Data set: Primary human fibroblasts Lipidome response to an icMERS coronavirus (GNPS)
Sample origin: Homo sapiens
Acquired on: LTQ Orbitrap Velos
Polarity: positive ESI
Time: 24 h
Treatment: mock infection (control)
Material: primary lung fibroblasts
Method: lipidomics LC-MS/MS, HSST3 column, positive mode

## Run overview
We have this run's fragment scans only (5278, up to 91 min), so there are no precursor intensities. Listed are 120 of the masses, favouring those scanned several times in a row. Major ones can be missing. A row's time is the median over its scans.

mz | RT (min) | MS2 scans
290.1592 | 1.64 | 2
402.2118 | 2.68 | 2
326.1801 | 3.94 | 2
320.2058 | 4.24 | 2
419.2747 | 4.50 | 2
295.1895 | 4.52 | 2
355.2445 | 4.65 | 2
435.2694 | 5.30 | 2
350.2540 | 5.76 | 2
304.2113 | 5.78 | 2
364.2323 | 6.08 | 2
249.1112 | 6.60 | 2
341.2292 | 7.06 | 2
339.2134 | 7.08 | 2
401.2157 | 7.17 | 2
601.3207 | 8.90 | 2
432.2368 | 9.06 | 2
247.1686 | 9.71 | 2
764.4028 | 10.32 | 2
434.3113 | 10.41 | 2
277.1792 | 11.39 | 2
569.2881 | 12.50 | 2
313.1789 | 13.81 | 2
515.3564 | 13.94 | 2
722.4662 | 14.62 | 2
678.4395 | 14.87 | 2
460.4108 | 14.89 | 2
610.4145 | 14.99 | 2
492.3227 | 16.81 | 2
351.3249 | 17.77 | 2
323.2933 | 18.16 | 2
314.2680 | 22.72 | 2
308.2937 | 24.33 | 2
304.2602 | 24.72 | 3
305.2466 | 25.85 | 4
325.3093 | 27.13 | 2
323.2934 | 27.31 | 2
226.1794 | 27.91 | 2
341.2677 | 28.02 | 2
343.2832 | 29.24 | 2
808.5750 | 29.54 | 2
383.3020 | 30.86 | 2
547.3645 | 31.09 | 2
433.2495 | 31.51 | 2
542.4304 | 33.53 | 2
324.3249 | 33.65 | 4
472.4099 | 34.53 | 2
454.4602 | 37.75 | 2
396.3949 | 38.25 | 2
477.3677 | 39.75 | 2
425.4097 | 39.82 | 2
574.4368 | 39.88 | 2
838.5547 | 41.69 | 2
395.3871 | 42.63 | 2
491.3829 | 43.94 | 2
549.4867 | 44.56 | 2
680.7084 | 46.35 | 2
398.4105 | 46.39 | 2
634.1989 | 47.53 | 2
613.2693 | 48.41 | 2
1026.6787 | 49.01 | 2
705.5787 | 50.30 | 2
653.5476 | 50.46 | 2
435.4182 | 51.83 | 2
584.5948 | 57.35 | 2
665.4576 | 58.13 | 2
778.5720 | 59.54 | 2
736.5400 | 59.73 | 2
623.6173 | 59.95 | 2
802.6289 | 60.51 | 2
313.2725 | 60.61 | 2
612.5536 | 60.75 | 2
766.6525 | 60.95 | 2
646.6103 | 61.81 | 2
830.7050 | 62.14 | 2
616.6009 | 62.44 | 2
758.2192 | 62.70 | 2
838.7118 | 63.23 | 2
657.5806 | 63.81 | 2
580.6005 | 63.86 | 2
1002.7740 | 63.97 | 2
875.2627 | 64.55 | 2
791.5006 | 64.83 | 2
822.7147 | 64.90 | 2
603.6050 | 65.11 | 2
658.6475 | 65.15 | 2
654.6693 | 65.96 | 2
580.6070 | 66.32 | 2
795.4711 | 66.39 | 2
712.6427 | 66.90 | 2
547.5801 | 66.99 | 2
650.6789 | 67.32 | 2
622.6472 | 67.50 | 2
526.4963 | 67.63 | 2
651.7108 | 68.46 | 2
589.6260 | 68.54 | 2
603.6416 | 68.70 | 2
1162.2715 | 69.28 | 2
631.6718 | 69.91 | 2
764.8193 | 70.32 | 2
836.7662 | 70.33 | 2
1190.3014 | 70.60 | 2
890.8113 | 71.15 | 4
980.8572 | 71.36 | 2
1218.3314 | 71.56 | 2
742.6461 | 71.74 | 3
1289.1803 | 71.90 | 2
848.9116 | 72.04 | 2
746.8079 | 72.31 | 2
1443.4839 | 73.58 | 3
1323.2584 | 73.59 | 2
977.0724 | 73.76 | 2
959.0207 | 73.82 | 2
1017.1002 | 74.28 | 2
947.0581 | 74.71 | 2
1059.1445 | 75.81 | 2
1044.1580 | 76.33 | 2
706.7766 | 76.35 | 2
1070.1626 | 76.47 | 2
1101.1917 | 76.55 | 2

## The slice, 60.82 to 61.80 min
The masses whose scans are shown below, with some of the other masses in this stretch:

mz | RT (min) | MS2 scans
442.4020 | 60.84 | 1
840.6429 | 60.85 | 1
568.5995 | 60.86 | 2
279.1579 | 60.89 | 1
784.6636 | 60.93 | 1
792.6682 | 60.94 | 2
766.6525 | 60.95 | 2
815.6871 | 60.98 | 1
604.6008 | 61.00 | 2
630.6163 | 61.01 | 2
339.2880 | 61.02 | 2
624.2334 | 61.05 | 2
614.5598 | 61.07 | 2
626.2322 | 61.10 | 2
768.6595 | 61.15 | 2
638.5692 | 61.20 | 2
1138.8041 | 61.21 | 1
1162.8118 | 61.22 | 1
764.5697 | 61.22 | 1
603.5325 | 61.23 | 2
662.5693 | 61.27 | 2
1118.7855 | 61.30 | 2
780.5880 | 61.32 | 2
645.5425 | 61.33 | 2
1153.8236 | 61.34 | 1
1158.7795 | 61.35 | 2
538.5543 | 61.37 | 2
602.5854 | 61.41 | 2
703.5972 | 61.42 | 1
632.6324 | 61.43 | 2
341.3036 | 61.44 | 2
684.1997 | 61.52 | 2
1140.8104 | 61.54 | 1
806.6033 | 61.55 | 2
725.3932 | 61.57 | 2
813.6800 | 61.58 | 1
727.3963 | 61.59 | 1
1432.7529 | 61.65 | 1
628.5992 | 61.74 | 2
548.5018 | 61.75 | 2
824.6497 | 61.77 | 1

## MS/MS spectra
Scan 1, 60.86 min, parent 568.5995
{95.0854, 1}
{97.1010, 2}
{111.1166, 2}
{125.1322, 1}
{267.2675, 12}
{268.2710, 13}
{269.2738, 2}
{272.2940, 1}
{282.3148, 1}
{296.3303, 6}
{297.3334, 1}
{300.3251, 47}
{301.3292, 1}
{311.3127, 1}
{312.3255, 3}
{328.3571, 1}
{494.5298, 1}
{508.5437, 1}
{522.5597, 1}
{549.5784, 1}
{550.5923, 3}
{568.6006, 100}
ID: Formula candidates: C37H78NO2+, score 0.87. The first would be C37H77NO2 as [M+H]+. Assuming C37H78NO2+: peaks explained: 550.5923 C37H76NO+, 312.3255 C20H42NO+, 300.3251 C19H42NO+, 296.3303 C20H42N+, 267.2675 C18H35O+, 97.1010 C7H13+.

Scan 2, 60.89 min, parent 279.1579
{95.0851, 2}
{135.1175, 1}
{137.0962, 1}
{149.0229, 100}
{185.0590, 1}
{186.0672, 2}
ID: [M+H]+ of C16H22O4; a weak lead is Dibutyl phthalate, CCCCOC(=O)c1ccccc1C(=O)OCCCC or something close to it. (p = 0.52). Class: Benzene and substituted derivatives.
Annotated peaks:
149.0229 C8H5O3+

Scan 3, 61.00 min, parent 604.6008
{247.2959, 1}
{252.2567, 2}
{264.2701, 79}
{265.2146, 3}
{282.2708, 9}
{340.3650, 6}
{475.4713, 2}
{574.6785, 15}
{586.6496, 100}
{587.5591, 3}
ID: The fragments point to ceramide: Cer 18:1;O2/22:0, C40H79NO3, [M+H-H2O]+.

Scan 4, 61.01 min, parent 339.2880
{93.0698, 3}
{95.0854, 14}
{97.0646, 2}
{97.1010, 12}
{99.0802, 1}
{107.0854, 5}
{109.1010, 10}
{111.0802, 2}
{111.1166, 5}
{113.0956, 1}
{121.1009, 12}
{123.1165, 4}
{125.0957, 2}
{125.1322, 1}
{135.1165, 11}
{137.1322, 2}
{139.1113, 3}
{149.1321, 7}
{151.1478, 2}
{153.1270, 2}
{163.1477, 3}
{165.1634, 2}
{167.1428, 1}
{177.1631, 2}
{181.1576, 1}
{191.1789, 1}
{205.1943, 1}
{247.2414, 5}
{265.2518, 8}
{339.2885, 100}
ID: Likely formula C21H40O4 ([M+H-H2O]+, ion C21H39O3+). (p = 0.84).
Annotated peaks:
93.0698 C7H9+
95.0854 C7H11+
97.0646 C6H9O+
97.1010 C7H13+
107.0854 C8H11+
109.1010 C8H13+
111.0802 C7H11O+
111.1166 C8H15+
113.0956 C7H13O+
121.1009 C9H13+
123.1165 C9H15+
125.0957 C8H13O+
125.1322 C9H17+
135.1165 C10H15+
137.1322 C10H17+
139.1113 C9H15O+
149.1321 C11H17+
151.1478 C11H19+
153.1270 C10H17O+
163.1477 C12H19+
165.1634 C12H21+
167.1428 C11H19O+
177.1631 C13H21+
181.1576 C12H21O+
191.1789 C14H23+
205.1943 C15H25+
247.2414 C18H31+ loss of C3H8O3
265.2518 C18H33O+ loss of C3H6O2
339.2885 C21H39O3+ precursor

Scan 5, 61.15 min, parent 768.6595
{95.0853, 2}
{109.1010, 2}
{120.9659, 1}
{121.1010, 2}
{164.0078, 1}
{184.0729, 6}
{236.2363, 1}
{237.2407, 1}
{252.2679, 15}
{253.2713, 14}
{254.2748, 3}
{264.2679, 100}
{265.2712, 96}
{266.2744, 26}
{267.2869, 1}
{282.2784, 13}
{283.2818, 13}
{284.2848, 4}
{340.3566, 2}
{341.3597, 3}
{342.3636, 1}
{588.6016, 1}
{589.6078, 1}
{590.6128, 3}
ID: Tentative composition C46H88NO7+. What was isolated is the M+2 isotope of that ion.

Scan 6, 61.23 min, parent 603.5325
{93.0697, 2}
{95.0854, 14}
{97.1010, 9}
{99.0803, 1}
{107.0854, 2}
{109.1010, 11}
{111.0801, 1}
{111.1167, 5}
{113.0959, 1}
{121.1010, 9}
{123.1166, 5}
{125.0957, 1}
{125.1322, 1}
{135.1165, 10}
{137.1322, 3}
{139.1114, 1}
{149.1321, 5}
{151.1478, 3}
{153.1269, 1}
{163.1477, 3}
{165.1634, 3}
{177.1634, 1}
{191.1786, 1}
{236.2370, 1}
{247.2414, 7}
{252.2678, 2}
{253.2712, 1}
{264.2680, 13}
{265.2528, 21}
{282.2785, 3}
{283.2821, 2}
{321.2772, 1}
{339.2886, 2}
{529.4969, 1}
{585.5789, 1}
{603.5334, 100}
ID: Likely formula C39H72O5 ([M+H-H2O]+, ion C39H71O4+). (p = 0.95). Class: Glycerolipids.
Annotated peaks:
93.0697 C7H9+
95.0854 C7H11+
97.1010 C7H13+
99.0803 C6H11O+
107.0854 C8H11+
109.1010 C8H13+
111.0801 C7H11O+
111.1167 C8H15+
121.1010 C9H13+
123.1166 C9H15+
125.1322 C9H17+
135.1165 C10H15+
137.1322 C10H17+
139.1114 C9H15O+
149.1321 C11H17+
151.1478 C11H19+
153.1269 C10H17O+
163.1477 C12H19+
165.1634 C12H21+
177.1634 C13H21+
191.1786 C14H23+
247.2414 C18H31+
265.2528 C18H33O+
339.2886 C21H39O3+
529.4969 C36H65O2+ loss of C3H6O2
603.5334 C39H71O4+ precursor

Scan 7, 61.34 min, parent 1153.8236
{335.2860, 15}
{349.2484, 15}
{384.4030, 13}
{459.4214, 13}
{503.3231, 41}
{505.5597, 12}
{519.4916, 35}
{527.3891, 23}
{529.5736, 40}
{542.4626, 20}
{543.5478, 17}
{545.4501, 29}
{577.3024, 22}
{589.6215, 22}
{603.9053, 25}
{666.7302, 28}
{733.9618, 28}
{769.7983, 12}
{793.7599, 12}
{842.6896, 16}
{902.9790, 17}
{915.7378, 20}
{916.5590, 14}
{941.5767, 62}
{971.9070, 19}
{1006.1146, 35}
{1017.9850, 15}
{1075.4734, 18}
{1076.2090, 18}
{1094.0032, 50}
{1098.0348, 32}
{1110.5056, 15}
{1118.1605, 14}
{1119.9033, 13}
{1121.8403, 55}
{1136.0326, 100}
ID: Tentative composition C60H117N2O18+. Another ion of the same compound would help confirm this.

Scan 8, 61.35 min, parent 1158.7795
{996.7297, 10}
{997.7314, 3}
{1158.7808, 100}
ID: [M+Na]+ of C60H113NO18; a weak lead is CCCCCCCCCCCCCC=CC(O)C(COC1OC(CO)C(O)C(OC2OC(CO)C(O)C(O)C2O)C1OC1OC(CO)C(O)C(O)C1O)NC(=O)CCCCCCCCCCCCCCCCCCCCCCC or something close to it. (p = 0.52). Class: Sphingolipids.
Structure candidates for C60H113NO18 [M+Na]+, most likely first:
CCCCCCCCCCCCCC=CC(O)C(COC1OC(CO)C(O)C(OC2OC(CO)C(O)C(O)C2O)C1OC1OC(CO)C(O)C(O)C1O)NC(=O)CCCCCCCCCCCCCCCCCCCCCCC: 0.28
CCCCCCCCCCCCCC=CC(O)C(COC1OC(COC2OC(CO)C(OC3OC(CO)C(O)C(O)C3O)C(O)C2O)C(O)C(O)C1O)NC(=O)CCCCCCCCCCCCCCCCCCCCCCC: 0.09
CCCCCCCCCCCCCC=CC(O)C(COC1OC(CO)C(OC2OC(CO)C(OC3OC(CO)C(O)C(O)C3O)C(O)C2O)C(O)C1O)NC(=O)CCCCCCCCCCCCCCCCCCCCCCC: 0.07
iGb3Cer d18:1/24:0, CCCCCCCCCCCCCC=CC(O)C(COC1OC(CO)C(OC2OC(CO)C(O)C(OC3OC(CO)C(O)C(O)C3O)C2O)C(O)C1O)NC(=O)CCCCCCCCCCCCCCCCCCCCCCC: 0.05
none of these: 0.51
Annotated peaks:
996.7297 C54H103NNaO13+
1158.7808 C60H113NNaO18+ precursor

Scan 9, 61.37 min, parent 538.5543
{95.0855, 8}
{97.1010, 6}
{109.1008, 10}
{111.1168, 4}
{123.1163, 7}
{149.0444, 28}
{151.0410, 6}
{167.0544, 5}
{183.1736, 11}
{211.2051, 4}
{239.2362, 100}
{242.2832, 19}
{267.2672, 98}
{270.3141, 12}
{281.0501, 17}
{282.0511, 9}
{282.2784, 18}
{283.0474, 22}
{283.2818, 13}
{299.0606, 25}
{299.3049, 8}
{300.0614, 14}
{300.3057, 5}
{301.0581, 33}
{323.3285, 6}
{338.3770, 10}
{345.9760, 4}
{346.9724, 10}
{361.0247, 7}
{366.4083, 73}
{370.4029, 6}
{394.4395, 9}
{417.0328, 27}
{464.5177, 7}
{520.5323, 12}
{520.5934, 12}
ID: By mass alone: 123.1163 C9H15+, 109.1008 C8H13+, 97.1010 C7H13+, 95.0855 C7H11+.

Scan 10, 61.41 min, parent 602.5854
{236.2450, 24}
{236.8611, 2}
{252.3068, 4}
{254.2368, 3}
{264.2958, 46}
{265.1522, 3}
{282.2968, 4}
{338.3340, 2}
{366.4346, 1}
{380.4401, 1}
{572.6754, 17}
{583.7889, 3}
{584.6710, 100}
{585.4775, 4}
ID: Composition C40H76NO2+; not identified further. A better scan would help confirm this. Much of the strong signal is not assigned to this ion.

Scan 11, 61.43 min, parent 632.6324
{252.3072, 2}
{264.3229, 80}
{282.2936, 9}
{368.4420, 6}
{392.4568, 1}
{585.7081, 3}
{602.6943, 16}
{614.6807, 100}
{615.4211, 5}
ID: Composition C42H82NO2+; not identified further. A better scan would help confirm this. Much of the strong signal is not assigned to this ion.

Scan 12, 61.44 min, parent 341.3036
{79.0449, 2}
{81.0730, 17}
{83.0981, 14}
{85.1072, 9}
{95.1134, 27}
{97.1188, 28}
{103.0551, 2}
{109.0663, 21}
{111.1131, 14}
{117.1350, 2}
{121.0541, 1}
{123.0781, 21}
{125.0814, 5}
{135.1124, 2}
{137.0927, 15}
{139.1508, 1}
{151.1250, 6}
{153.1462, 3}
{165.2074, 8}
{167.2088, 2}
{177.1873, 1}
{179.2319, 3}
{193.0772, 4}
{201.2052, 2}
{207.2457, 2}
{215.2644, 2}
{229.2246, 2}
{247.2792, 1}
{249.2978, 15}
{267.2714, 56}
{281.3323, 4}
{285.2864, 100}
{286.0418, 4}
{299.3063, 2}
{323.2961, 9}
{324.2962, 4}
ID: Tentative composition C21H41O3+. A better scan would help confirm this. Much of the strong signal is not assigned to this ion.

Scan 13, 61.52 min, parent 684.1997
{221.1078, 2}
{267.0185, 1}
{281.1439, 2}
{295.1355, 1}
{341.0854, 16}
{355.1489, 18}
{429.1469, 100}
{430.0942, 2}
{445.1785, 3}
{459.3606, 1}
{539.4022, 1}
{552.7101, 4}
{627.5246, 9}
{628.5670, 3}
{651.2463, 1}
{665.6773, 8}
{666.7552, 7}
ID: Likely siloxane background ion. A better scan would help confirm this. (p = 0.93)

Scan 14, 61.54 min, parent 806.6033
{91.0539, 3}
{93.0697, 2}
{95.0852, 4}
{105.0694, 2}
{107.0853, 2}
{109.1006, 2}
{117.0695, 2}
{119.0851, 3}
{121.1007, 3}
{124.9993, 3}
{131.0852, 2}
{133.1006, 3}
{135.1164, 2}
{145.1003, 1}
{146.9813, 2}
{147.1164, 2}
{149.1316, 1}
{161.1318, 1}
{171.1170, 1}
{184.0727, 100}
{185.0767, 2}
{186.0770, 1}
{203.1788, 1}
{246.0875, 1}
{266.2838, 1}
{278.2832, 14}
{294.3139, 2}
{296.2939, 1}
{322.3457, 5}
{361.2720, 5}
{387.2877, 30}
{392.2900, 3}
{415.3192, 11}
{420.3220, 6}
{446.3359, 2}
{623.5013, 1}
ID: Tentative composition C47H85NO7P+. (p = 0.69).
Annotated peaks:
184.0727 C5H15NO4P+
278.2832 C19H36N+
322.3457 C22H44N+
361.2720 C23H37O3+
387.2877 C25H39O3+
415.3192 C27H43O3+
420.3220 C22H47NO4P+

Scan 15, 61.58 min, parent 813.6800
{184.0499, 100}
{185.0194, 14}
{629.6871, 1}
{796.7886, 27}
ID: Likely the lipid SM 42:2;O2 (C47H93N2O6P, [M+H]+). A better scan would help confirm this. (p = 0.77)

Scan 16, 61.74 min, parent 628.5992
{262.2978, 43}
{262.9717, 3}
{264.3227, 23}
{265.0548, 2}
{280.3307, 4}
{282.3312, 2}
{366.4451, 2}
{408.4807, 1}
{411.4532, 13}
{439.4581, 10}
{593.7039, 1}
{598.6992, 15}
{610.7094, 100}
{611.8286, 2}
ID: Composition C42H78NO2+; not identified further. A better scan would help confirm this. Much of the strong signal is not assigned to this ion.

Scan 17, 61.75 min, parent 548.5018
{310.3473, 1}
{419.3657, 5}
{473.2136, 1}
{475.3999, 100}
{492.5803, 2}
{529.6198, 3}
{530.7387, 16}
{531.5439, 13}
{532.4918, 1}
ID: Tentative composition C35H66NO3+. A better scan would help confirm this.

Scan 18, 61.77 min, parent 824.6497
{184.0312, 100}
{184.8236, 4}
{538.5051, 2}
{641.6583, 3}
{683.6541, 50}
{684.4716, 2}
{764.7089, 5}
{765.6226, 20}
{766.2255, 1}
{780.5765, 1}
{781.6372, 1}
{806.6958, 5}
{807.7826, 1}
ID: Likely formula C48H90NO7P ([M+H]+, ion C48H91NO7P+). A better scan would help confirm this. (p = 0.76)

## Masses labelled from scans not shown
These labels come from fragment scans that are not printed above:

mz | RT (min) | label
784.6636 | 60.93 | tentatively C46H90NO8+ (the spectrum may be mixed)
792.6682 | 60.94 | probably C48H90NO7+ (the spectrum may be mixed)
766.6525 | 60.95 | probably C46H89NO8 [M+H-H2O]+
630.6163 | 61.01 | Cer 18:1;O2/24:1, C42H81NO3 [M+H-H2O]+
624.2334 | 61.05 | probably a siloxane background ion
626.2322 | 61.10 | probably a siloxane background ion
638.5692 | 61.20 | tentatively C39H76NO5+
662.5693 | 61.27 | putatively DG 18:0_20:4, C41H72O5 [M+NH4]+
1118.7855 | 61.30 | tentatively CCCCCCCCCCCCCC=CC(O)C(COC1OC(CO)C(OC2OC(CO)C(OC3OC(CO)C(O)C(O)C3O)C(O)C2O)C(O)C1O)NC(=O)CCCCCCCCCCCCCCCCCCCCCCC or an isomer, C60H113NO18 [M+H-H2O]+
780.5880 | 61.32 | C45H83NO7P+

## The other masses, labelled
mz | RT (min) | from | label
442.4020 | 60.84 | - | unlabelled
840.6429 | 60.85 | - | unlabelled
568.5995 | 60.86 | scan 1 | unlabelled
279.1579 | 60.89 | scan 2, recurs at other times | tentatively Dibutyl phthalate or an isomer, C16H22O4 [M+H]+, usually a lab contaminant (perhaps background, or a peak's tail)
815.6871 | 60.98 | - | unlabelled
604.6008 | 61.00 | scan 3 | Cer 18:1;O2/22:0, C40H79NO3 [M+H-H2O]+
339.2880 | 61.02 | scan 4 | probably C21H40O4 [M+H-H2O]+
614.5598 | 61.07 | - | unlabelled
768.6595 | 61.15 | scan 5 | perhaps an isotope peak of C46H88NO7+
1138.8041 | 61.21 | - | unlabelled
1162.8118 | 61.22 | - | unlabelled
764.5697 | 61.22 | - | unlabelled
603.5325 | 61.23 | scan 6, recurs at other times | probably C39H72O5 [M+H-H2O]+ (perhaps background, or a peak's tail)
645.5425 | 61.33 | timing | probably [M+H]+ of the molecule that gives 662.5693 (putatively DG 18:0_20:4)
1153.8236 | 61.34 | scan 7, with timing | probably [M+NH4]+ of the molecule that gives 1158.7795 (C60H113NO18)
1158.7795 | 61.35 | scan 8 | tentatively CCCCCCCCCCCCCC=CC(O)C(COC1OC(CO)C(O)C(OC2OC(CO)C(O)C(O)C2O)C1OC1OC(CO)C(O)C(O)C1O)NC(=O)CCCCCCCCCCCCCCCCCCCCCCC or an isomer, C60H113NO18 [M+Na]+
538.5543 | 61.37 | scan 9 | unlabelled
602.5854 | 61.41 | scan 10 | probably C40H76NO2+ (the spectrum may be mixed)
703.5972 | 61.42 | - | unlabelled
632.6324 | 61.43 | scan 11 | probably C42H82NO2+ (the spectrum may be mixed)
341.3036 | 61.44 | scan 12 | tentatively C21H41O3+ (the spectrum may be mixed)
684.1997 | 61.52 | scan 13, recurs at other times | probably a siloxane background ion (perhaps background, or a peak's tail)
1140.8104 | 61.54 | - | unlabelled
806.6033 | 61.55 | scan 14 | tentatively C47H85NO7P+
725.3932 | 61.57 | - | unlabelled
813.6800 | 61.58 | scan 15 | likely SM 42:2;O2, C47H93N2O6P [M+H]+
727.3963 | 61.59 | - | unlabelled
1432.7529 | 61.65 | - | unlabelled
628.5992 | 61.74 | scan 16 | probably C42H78NO2+ (the spectrum may be mixed)
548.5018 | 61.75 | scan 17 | tentatively C35H66NO3+
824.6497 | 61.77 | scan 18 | probably C48H90NO7P [M+H]+

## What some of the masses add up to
- At 61.27 min, 2 masses probably come from one molecule, putatively DG 18:0_20:4 (C41H72O5): 662.5693 [M+NH4]+ and 645.5425 [M+H]+.
- At 61.35 min, 2 masses probably come from one molecule, tentatively CCCCCCCCCCCCCC=CC(O)C(COC1OC(CO)C(O)C(OC2OC(CO)C(O)C(O)C2O)C1OC1OC(CO)C(O)C(O)C1O)NC(=O)CCCCCCCCCCCCCCCCCCCCCCC or an isomer (C60H113NO18): 1158.7795 [M+Na]+ and 1153.8236 [M+NH4]+.